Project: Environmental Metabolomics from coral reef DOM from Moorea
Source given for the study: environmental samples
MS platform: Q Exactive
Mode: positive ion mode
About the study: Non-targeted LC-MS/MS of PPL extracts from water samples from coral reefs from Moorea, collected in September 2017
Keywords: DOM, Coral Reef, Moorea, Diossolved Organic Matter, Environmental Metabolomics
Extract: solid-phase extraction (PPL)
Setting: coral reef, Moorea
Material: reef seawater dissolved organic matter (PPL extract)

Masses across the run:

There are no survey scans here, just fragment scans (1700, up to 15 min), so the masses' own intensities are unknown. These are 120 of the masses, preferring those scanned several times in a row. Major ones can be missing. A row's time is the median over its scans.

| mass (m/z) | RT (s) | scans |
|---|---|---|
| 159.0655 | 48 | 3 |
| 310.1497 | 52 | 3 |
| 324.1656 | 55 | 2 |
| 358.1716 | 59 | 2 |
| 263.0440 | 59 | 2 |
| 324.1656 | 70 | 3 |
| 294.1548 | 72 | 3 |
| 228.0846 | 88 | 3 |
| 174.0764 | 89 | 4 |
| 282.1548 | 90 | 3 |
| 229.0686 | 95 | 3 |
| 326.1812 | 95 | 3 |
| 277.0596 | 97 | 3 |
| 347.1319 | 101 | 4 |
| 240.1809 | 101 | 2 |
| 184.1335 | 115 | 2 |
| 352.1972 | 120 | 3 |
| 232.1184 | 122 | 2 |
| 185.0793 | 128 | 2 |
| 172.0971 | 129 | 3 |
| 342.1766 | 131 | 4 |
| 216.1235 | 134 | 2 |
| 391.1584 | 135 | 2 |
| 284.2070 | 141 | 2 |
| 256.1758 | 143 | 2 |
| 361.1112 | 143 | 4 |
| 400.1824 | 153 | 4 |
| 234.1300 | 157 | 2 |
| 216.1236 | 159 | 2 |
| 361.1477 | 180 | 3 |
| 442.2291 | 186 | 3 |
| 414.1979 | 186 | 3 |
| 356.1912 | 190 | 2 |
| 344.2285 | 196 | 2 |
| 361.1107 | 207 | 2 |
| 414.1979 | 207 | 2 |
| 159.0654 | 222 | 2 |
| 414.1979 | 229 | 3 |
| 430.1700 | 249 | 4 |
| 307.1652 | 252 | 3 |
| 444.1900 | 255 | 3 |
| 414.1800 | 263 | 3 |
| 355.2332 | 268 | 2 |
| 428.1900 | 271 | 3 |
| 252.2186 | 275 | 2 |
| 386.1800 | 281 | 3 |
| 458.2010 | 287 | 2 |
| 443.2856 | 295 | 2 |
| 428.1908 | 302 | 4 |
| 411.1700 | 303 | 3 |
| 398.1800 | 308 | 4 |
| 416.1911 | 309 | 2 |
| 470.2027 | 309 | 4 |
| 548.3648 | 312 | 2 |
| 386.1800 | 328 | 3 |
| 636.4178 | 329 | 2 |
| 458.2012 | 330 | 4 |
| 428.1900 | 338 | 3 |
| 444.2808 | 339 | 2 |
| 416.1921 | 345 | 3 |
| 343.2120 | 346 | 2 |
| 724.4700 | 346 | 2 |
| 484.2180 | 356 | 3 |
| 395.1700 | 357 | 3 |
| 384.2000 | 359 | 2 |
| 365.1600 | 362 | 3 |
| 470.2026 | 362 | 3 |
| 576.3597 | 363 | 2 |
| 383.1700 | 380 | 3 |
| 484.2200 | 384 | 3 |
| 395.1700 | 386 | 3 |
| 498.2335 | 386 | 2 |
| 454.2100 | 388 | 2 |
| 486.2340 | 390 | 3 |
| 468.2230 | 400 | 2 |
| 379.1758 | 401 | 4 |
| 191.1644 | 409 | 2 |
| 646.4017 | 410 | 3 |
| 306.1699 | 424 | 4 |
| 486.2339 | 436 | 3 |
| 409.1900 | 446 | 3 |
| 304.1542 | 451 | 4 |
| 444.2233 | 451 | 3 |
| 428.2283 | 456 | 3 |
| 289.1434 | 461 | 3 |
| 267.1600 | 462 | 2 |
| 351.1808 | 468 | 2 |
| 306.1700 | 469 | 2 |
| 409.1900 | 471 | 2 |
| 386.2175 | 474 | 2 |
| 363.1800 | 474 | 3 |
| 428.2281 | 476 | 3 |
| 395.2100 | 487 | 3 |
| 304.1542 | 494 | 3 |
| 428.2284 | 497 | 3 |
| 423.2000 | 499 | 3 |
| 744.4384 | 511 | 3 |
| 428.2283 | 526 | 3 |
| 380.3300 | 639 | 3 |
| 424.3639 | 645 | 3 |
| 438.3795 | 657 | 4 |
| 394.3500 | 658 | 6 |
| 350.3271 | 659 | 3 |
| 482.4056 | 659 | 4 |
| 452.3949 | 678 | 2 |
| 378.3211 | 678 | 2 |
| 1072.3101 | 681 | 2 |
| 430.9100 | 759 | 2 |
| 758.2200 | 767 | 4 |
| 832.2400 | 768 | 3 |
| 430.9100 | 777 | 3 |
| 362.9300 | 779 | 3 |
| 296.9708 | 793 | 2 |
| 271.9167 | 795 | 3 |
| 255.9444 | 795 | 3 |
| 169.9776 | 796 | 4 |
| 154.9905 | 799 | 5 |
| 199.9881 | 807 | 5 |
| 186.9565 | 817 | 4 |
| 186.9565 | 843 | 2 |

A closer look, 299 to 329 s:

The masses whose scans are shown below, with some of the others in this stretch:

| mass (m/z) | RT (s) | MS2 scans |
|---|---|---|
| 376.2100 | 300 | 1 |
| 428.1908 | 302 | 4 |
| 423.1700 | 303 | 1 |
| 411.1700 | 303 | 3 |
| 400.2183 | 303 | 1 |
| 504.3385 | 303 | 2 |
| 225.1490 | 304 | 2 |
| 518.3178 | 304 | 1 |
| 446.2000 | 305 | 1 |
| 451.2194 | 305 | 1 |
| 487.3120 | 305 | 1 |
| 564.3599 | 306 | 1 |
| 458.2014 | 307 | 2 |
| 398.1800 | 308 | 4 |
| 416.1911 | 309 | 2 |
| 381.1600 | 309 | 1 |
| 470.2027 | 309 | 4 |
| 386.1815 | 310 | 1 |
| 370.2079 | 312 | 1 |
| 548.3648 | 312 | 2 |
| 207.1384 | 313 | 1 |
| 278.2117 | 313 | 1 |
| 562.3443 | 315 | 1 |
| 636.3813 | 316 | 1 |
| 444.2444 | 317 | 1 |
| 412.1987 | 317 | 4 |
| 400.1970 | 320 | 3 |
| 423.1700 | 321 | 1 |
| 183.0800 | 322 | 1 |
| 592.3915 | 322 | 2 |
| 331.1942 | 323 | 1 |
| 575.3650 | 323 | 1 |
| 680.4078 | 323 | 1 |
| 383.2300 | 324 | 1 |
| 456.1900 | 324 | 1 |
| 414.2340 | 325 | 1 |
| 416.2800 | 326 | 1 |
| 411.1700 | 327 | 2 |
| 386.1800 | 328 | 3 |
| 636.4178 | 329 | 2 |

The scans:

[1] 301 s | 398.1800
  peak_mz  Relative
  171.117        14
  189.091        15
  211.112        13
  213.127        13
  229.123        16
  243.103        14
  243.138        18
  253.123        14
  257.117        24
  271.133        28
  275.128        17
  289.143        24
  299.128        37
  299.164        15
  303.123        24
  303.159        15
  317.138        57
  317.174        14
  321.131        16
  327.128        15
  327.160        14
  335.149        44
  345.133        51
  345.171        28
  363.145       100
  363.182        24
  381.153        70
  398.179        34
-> Ion C19H28NO8+, likely [M+NH4]+ of C19H24O8; structure open. Estimated probability 0.96.
Peak assignments: 398.179 C19H28NO8+ (precursor); 363.145 C19H23O7+; 345.133 C19H21O6+; 335.149 C18H23O6+; 317.138 C18H21O5+; 303.159 C18H23O4+; 303.123 C17H19O5+; 299.128 C18H19O4+; 289.143 C17H21O4+; 275.128 C16H19O4+; 271.133 C17H19O3+; 257.117 C16H17O3+; 253.123 C17H17O2+; 243.138 C16H19O2+; 229.123 C15H17O2+; 213.127 C15H17O+; 211.112 C15H15O+; 189.091 C12H13O2+; 171.117 C13H15+

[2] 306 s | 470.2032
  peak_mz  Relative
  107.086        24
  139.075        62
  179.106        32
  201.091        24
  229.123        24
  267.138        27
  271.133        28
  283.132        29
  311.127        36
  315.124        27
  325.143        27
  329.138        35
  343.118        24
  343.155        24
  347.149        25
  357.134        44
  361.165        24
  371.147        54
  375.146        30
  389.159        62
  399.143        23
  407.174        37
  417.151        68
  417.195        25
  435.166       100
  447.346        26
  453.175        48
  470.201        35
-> Ion C22H32NO10+, likely [M+NH4]+ of C22H28O10; structure open. Estimated probability 0.91.
Peak assignments: 470.201 C22H32NO10+ (precursor); 453.175 C22H29O10+; 435.166 C22H27O9+; 399.143 C22H23O7+; 389.159 C21H25O7+; 361.165 C20H25O6+; 357.134 C20H21O6+; 347.149 C19H23O6+; 343.155 C20H23O5+; 343.118 C19H19O6+; 329.138 C19H21O5+; 325.143 C20H21O4+; 271.133 C17H19O3+; 229.123 C15H17O2+; 201.091 C13H13O2+; 179.106 C11H15O2+; 139.075 C8H11O2+; 107.086 C8H11+

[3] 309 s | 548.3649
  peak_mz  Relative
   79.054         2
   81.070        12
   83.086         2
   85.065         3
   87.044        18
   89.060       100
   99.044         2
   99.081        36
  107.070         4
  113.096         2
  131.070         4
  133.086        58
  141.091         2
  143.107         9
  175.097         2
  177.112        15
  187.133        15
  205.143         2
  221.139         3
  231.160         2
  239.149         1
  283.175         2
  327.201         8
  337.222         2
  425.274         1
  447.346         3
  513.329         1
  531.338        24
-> Ion C24H54NO12+, likely [M+NH4]+ of C24H50O12; structure open. Estimated probability 0.99. Class: Organooxygen compounds.
Peak assignments: 531.338 C24H51O12+; 327.201 C14H31O8+; 187.133 C10H19O3+; 177.112 C8H17O4+; 143.107 C8H15O2+; 133.086 C6H13O3+; 107.070 C4H11O3+; 99.081 C6H11O+; 89.060 C4H9O2+; 87.044 C4H7O2+; 81.070 C6H9+

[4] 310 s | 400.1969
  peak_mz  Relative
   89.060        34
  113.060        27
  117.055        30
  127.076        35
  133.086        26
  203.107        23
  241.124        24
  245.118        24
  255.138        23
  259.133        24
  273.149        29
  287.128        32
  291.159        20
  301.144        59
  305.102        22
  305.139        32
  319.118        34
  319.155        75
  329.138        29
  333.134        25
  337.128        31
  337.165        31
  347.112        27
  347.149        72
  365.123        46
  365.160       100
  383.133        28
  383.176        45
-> Ion C19H30NO8+, likely [M+NH4]+ of C19H26O8; structure open. Estimated probability 0.96.
Peak assignments: 365.160 C19H25O7+; 347.149 C19H23O6+; 337.165 C18H25O6+; 337.128 C17H21O7+; 333.134 C18H21O6+; 329.138 C19H21O5+; 319.155 C18H23O5+; 319.118 C17H19O6+; 305.139 C17H21O5+; 305.102 C16H17O6+; 301.144 C18H21O4+; 291.159 C17H23O4+; 287.128 C17H19O4+; 273.149 C17H21O3+; 259.133 C16H19O3+; 255.138 C17H19O2+; 241.124 C16H17O2+; 203.107 C13H15O2+; 133.086 C6H13O3+; 127.076 C7H11O2+; 117.055 C5H9O3+; 113.060 C6H9O2+; 89.060 C4H9O2+

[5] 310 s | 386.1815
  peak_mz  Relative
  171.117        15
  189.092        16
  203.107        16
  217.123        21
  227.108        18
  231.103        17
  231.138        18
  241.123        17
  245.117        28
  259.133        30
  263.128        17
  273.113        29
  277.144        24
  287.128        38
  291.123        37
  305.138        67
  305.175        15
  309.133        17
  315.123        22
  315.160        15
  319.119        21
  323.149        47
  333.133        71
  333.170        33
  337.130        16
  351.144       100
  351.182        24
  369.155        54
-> Ion C18H28NO8+, likely [M+NH4]+ of C18H24O8; structure open. Estimated probability 0.98.
Peak assignments: 369.155 C18H25O8+; 351.144 C18H23O7+; 333.133 C18H21O6+; 323.149 C17H23O6+; 319.119 C17H19O6+; 315.123 C18H19O5+; 309.133 C16H21O6+; 305.138 C17H21O5+; 291.123 C16H19O5+; 287.128 C17H19O4+; 277.144 C16H21O4+; 273.113 C16H17O4+; 263.128 C15H19O4+; 259.133 C16H19O3+; 245.117 C15H17O3+; 241.123 C16H17O2+; 231.138 C15H19O2+; 227.108 C15H15O2+; 217.123 C14H17O2+; 203.107 C13H15O2+; 189.092 C12H13O2+; 171.117 C13H15+

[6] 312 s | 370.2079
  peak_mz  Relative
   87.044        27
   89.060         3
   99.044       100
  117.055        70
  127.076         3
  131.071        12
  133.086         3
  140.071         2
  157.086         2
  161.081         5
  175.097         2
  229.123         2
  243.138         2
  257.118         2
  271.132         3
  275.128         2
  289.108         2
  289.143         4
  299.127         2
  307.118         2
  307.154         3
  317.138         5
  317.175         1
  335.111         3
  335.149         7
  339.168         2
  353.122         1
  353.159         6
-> Ion C15H32NO9+, likely [M+NH4]+ of C15H28O9; structure open. Estimated probability 0.97. Class: Carboxylic acids and derivatives.
Peak assignments: 161.081 C7H13O4+; 131.071 C6H11O3+; 117.055 C5H9O3+; 99.044 C5H7O2+; 87.044 C4H7O2+
Chance of each structure for C15H28O9 [M+NH4]+: COC(=O)CCOCCOCCOCCOCCOCCC(=O)O: 0.10; COC(=O)CCOCCOCCOCCOCCOCC(=O)OC: 0.04; none of these: 0.86

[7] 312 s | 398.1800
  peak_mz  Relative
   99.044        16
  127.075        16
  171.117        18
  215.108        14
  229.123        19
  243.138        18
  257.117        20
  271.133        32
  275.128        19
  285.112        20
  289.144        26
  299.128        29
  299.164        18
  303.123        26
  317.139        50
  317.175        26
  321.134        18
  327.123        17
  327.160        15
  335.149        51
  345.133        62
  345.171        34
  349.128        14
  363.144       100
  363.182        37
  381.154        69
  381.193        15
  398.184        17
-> Ion C19H28NO8+, likely [M+NH4]+ of C19H24O8; structure open. Estimated probability 0.97.
Peak assignments: 398.184 C19H28NO8+ (precursor); 381.154 C19H25O8+; 363.144 C19H23O7+; 349.128 C18H21O7+; 345.133 C19H21O6+; 335.149 C18H23O6+; 327.123 C19H19O5+; 321.134 C17H21O6+; 317.139 C18H21O5+; 303.123 C17H19O5+; 299.128 C18H19O4+; 289.144 C17H21O4+; 285.112 C17H17O4+; 275.128 C16H19O4+; 271.133 C17H19O3+; 257.117 C16H17O3+; 243.138 C16H19O2+; 229.123 C15H17O2+; 215.108 C14H15O2+; 171.117 C13H15+; 127.075 C7H11O2+; 99.044 C5H7O2+

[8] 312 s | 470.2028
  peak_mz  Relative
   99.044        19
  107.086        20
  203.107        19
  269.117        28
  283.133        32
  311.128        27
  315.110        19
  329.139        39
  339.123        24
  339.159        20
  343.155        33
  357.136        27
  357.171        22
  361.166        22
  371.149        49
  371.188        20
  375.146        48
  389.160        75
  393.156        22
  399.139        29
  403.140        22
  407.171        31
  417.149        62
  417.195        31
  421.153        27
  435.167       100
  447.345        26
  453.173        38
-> Ion C22H32NO10+, likely [M+NH4]+ of C22H28O10; structure open. Estimated probability 0.95.
Peak assignments: 435.167 C22H27O9+; 407.171 C21H27O8+; 403.140 C21H23O8+; 393.156 C20H25O8+; 389.160 C21H25O7+; 371.149 C21H23O6+; 361.166 C20H25O6+; 343.155 C20H23O5+; 339.159 C21H23O4+; 339.123 C20H19O5+; 329.139 C19H21O5+; 311.128 C19H19O4+; 203.107 C13H15O2+; 107.086 C8H11+; 99.044 C5H7O2+

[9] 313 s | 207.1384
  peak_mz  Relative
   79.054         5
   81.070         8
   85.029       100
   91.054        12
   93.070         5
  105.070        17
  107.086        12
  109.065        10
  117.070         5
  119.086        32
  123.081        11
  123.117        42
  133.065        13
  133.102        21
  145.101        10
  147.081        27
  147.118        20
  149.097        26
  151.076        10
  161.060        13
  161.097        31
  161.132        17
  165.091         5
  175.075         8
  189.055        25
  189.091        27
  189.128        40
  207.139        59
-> Ion formula C13H19O2+; adduct and structure open. Estimated probability 0.99.
Peak assignments: 207.139 C13H19O2+ (precursor); 189.128 C13H17O+; 165.091 C10H13O2+; 161.132 C12H17+; 161.097 C11H13O+; 151.076 C9H11O2+; 149.097 C10H13O+; 147.118 C11H15+; 147.081 C10H11O+; 145.101 C11H13+; 133.102 C10H13+; 133.065 C9H9O+; 123.117 C9H15+; 123.081 C8H11O+; 119.086 C9H11+; 117.070 C9H9+; 109.065 C7H9O+; 107.086 C8H11+; 105.070 C8H9+; 93.070 C7H9+; 91.054 C7H7+; 85.029 C4H5O2+; 81.070 C6H9+; 79.054 C6H7+

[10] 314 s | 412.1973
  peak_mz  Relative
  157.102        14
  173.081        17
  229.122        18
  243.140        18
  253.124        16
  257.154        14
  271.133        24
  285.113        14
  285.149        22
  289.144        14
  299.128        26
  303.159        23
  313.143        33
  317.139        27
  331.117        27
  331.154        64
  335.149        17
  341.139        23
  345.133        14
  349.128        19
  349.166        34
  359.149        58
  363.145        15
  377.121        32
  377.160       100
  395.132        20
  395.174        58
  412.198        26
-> Ion C20H30NO8+, likely [M+NH4]+ of C20H26O8; structure open. Estimated probability 0.97.
Peak assignments: 412.198 C20H30NO8+ (precursor); 377.160 C20H25O7+; 363.145 C19H23O7+; 359.149 C20H23O6+; 349.166 C19H25O6+; 349.128 C18H21O7+; 345.133 C19H21O6+; 341.139 C20H21O5+; 335.149 C18H23O6+; 331.154 C19H23O5+; 331.117 C18H19O6+; 317.139 C18H21O5+; 313.143 C19H21O4+; 303.159 C18H23O4+; 299.128 C18H19O4+; 289.144 C17H21O4+; 285.149 C18H21O3+; 285.113 C17H17O4+; 271.133 C17H19O3+; 257.154 C17H21O2+; 229.122 C15H17O2+; 173.081 C8H13O4+; 157.102 C12H13+

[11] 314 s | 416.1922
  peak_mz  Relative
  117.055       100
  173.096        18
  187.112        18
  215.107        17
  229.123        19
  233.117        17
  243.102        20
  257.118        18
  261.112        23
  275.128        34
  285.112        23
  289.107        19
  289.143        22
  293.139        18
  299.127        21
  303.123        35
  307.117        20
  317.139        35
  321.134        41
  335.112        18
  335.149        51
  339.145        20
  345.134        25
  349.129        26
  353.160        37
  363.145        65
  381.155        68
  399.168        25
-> Ion C19H30NO9+, likely [M+NH4]+ of C19H26O9; structure open. Estimated probability 0.98.
Peak assignments: 381.155 C19H25O8+; 363.145 C19H23O7+; 353.160 C18H25O7+; 349.129 C18H21O7+; 345.134 C19H21O6+; 339.145 C17H23O7+; 335.149 C18H23O6+; 321.134 C17H21O6+; 317.139 C18H21O5+; 307.117 C16H19O6+; 303.123 C17H19O5+; 299.127 C18H19O4+; 293.139 C16H21O5+; 289.143 C17H21O4+; 289.107 C16H17O5+; 285.112 C17H17O4+; 275.128 C16H19O4+; 257.118 C16H17O3+; 233.117 C14H17O3+; 215.107 C14H15O2+; 187.112 C13H15O+; 173.096 C12H13O+; 117.055 C5H9O3+

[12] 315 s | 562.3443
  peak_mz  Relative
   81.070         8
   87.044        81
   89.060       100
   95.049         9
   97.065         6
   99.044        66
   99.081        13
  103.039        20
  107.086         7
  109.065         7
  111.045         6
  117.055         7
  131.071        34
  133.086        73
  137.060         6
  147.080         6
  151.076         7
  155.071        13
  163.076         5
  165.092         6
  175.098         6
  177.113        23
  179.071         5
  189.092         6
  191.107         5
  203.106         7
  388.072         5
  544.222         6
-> Ion C24H52NO13+, likely [M+NH4]+ of C24H48O13; structure open. Estimated probability 0.94.
Peak assignments: 203.106 C13H15O2+; 191.107 C12H15O2+; 189.092 C12H13O2+; 179.071 C10H11O3+; 177.113 C8H17O4+; 165.092 C10H13O2+; 163.076 C10H11O2+; 155.071 C8H11O3+; 151.076 C9H11O2+; 147.080 C10H11O+; 137.060 C8H9O2+; 133.086 C6H13O3+; 131.071 C6H11O3+; 117.055 C5H9O3+; 111.045 C6H7O2+; 109.065 C7H9O+; 107.086 C8H11+; 103.039 C4H7O3+; 99.081 C6H11O+; 99.044 C5H7O2+; 97.065 C6H9O+; 95.049 C6H7O+; 89.060 C4H9O2+; 87.044 C4H7O2+; 81.070 C6H9+
Chance of each structure for C24H48O13 [M+NH4]+: COC(=O)CCOCCOCCOCCOCCOCCOCCOCCOCCOCCOCCO: 0.47; none of these: 0.53

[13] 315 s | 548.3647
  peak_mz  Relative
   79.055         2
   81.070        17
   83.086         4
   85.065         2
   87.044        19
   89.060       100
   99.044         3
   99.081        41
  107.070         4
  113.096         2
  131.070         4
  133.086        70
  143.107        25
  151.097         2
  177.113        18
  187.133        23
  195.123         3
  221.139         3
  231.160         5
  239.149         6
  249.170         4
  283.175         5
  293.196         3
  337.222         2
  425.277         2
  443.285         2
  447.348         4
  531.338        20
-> Ion C24H54NO12+, likely [M+NH4]+ of C24H50O12; structure open. Estimated probability 0.99. Class: Organooxygen compounds.
Peak assignments: 531.338 C24H51O12+; 283.175 C12H27O7+; 249.170 C12H25O5+; 239.149 C10H23O6+; 231.160 C12H23O4+; 187.133 C10H19O3+; 177.113 C8H17O4+; 143.107 C8H15O2+; 133.086 C6H13O3+; 107.070 C4H11O3+; 99.081 C6H11O+; 89.060 C4H9O2+; 87.044 C4H7O2+; 81.070 C6H9+

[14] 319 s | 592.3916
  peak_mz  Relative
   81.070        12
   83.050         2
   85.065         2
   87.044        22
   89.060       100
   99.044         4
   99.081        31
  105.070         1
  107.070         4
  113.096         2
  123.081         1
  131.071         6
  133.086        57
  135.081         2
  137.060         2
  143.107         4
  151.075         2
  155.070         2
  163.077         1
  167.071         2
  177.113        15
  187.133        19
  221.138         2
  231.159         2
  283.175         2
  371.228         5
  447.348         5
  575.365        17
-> Ion C26H58NO13+, likely [M+NH4]+ of C26H54O13; structure open. Estimated probability 0.97. Class: Organooxygen compounds.
Peak assignments: 575.365 C26H55O13+; 371.228 C16H35O9+; 187.133 C10H19O3+; 177.113 C8H17O4+; 143.107 C8H15O2+; 133.086 C6H13O3+; 131.071 C6H11O3+; 107.070 C4H11O3+; 99.081 C6H11O+; 89.060 C4H9O2+; 87.044 C4H7O2+; 81.070 C6H9+

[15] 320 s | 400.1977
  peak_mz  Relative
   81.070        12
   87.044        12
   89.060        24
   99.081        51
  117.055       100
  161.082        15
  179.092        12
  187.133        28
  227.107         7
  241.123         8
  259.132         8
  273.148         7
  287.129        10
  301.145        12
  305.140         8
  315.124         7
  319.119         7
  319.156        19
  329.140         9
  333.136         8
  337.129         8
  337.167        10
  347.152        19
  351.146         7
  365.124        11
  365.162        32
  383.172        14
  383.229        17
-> Ion C19H30NO8+, likely [M+NH4]+ of C19H26O8; structure open. Estimated probability 0.98.
Peak assignments: 337.129 C17H21O7+; 319.119 C17H19O6+; 315.124 C18H19O5+; 301.145 C18H21O4+; 273.148 C17H21O3+; 259.132 C16H19O3+; 241.123 C16H17O2+; 187.133 C10H19O3+; 179.092 C7H15O5+; 161.082 C7H13O4+; 117.055 C5H9O3+; 99.081 C6H11O+; 89.060 C4H9O2+; 87.044 C4H7O2+; 81.070 C6H9+

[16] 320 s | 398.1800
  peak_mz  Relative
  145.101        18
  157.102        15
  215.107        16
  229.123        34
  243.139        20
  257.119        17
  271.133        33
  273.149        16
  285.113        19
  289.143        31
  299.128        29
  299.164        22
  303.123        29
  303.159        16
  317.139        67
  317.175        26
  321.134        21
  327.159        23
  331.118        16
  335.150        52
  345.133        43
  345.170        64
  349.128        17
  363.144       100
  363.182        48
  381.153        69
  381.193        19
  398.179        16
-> Ion C19H28NO8+, likely [M+NH4]+ of C19H24O8; structure open. Estimated probability 0.96.
Peak assignments: 398.179 C19H28NO8+ (precursor); 363.144 C19H23O7+; 349.128 C18H21O7+; 345.133 C19H21O6+; 335.150 C18H23O6+; 331.118 C18H19O6+; 321.134 C17H21O6+; 317.139 C18H21O5+; 303.159 C18H23O4+; 303.123 C17H19O5+; 299.128 C18H19O4+; 289.143 C17H21O4+; 285.113 C17H17O4+; 273.149 C17H21O3+; 271.133 C17H19O3+; 243.139 C16H19O2+; 229.123 C15H17O2+; 215.107 C14H15O2+; 157.102 C12H13+; 145.101 C11H13+

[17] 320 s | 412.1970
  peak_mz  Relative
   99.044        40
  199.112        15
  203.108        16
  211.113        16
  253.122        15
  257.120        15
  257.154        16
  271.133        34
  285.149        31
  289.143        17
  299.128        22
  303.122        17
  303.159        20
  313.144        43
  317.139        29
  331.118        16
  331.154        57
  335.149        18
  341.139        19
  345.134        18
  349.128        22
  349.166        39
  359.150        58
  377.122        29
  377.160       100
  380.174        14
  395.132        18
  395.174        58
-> Ion C20H30NO8+, likely [M+NH4]+ of C20H26O8; structure open. Estimated probability 0.96.
Peak assignments: 377.160 C20H25O7+; 359.150 C20H23O6+; 349.166 C19H25O6+; 349.128 C18H21O7+; 345.134 C19H21O6+; 341.139 C20H21O5+; 335.149 C18H23O6+; 331.154 C19H23O5+; 331.118 C18H19O6+; 317.139 C18H21O5+; 313.144 C19H21O4+; 303.159 C18H23O4+; 299.128 C18H19O4+; 289.143 C17H21O4+; 285.149 C18H21O3+; 271.133 C17H19O3+; 257.154 C17H21O2+; 253.122 C17H17O2+; 211.113 C15H15O+; 203.108 C13H15O2+; 199.112 C14H15O+; 99.044 C5H7O2+

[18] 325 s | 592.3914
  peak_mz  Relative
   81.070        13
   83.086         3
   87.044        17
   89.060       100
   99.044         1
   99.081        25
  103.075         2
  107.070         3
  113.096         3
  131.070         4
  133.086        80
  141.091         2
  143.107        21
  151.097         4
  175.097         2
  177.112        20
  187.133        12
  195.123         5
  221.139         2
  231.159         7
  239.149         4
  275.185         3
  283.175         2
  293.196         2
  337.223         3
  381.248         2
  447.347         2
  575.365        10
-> Ion C26H58NO13+, likely [M+NH4]+ of C26H54O13; structure open. Estimated probability 0.99. Class: Organooxygen compounds.
Peak assignments: 575.365 C26H55O13+; 239.149 C10H23O6+; 231.159 C12H23O4+; 195.123 C8H19O5+; 187.133 C10H19O3+; 177.112 C8H17O4+; 143.107 C8H15O2+; 133.086 C6H13O3+; 131.070 C6H11O3+; 99.081 C6H11O+; 89.060 C4H9O2+; 87.044 C4H7O2+; 81.070 C6H9+

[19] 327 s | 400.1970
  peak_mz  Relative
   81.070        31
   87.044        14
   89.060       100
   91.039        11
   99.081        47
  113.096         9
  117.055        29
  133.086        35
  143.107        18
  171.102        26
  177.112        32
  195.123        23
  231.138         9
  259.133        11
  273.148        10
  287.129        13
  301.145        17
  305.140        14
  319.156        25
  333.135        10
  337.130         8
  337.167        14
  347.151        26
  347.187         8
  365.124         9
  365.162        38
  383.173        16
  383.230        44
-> Ion C19H30NO8+, likely [M+NH4]+ of C19H26O8; structure open. Estimated probability 0.99.
Peak assignments: 301.145 C18H21O4+; 259.133 C16H19O3+; 231.138 C15H19O2+; 195.123 C8H19O5+; 177.112 C8H17O4+; 171.102 C9H15O3+; 143.107 C8H15O2+; 133.086 C6H13O3+; 117.055 C5H9O3+; 113.096 C7H13O+; 99.081 C6H11O+; 91.039 C3H7O3+; 89.060 C4H9O2+; 87.044 C4H7O2+; 81.070 C6H9+

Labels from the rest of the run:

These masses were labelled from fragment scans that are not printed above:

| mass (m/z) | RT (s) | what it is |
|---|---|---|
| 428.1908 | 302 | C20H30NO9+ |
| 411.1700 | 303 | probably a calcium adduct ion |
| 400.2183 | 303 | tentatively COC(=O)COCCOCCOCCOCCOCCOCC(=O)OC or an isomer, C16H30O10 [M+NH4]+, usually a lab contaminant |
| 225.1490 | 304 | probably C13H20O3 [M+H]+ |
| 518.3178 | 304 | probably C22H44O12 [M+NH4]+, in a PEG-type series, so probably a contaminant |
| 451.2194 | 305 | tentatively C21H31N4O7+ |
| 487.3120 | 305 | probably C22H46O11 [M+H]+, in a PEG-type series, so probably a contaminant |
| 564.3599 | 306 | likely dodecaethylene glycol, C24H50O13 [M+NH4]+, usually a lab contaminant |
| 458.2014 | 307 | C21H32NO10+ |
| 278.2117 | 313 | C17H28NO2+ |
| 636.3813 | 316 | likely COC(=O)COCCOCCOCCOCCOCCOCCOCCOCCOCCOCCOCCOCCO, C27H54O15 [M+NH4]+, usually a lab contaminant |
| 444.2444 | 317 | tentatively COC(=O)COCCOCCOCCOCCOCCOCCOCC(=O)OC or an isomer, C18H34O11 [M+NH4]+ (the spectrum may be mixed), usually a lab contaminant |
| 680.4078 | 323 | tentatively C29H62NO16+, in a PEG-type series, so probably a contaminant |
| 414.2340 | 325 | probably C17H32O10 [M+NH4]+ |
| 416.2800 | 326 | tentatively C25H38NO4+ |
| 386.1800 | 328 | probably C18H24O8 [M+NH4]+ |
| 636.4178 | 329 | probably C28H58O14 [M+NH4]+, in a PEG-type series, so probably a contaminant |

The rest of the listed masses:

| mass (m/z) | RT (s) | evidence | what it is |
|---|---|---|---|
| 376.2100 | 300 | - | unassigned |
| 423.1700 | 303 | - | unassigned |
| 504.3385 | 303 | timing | probably [M+NH4]+ of the molecule that gives 487.3120 (C22H46O11), in a PEG-type series, so probably a contaminant |
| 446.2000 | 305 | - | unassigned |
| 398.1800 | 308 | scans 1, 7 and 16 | probably C19H24O8 [M+NH4]+ |
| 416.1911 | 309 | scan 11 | probably C19H26O9 [M+NH4]+ |
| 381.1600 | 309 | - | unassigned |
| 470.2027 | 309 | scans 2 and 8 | probably C22H28O10 [M+NH4]+ |
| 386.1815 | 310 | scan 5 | probably C18H24O8 [M+NH4]+ |
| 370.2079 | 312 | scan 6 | probably C15H28O9 [M+NH4]+ |
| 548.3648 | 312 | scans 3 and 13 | probably C24H50O12 [M+NH4]+, in a PEG-type series, so probably a contaminant |
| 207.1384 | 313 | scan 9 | C13H19O2+ |
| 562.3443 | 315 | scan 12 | probably C24H48O13 [M+NH4]+, in a PEG-type series, so probably a contaminant |
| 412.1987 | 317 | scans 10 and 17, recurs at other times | probably C20H26O8 [M+NH4]+ (perhaps background, or a peak's tail) |
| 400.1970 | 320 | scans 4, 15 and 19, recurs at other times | probably C19H26O8 [M+NH4]+ (perhaps background, or a peak's tail) |
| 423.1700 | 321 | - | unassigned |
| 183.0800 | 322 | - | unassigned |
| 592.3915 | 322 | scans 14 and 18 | probably C26H54O13 [M+NH4]+, in a PEG-type series, so probably a contaminant |
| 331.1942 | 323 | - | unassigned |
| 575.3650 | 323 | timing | probably [M+H]+ of the molecule that gives 592.3915 (C26H54O13), in a PEG-type series, so probably a contaminant |
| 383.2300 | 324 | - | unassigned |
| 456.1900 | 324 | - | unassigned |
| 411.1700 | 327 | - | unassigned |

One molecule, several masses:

- At 305 s, 2 masses probably come from one molecule, C22H46O11, in a PEG-type series, so probably a contaminant: 487.3120 [M+H]+ and 504.3385 [M+NH4]+.
- At 322 s, 2 masses probably come from one molecule, C26H54O13, in a PEG-type series, so probably a contaminant: 592.3915 [M+NH4]+ and 575.3650 [M+H]+.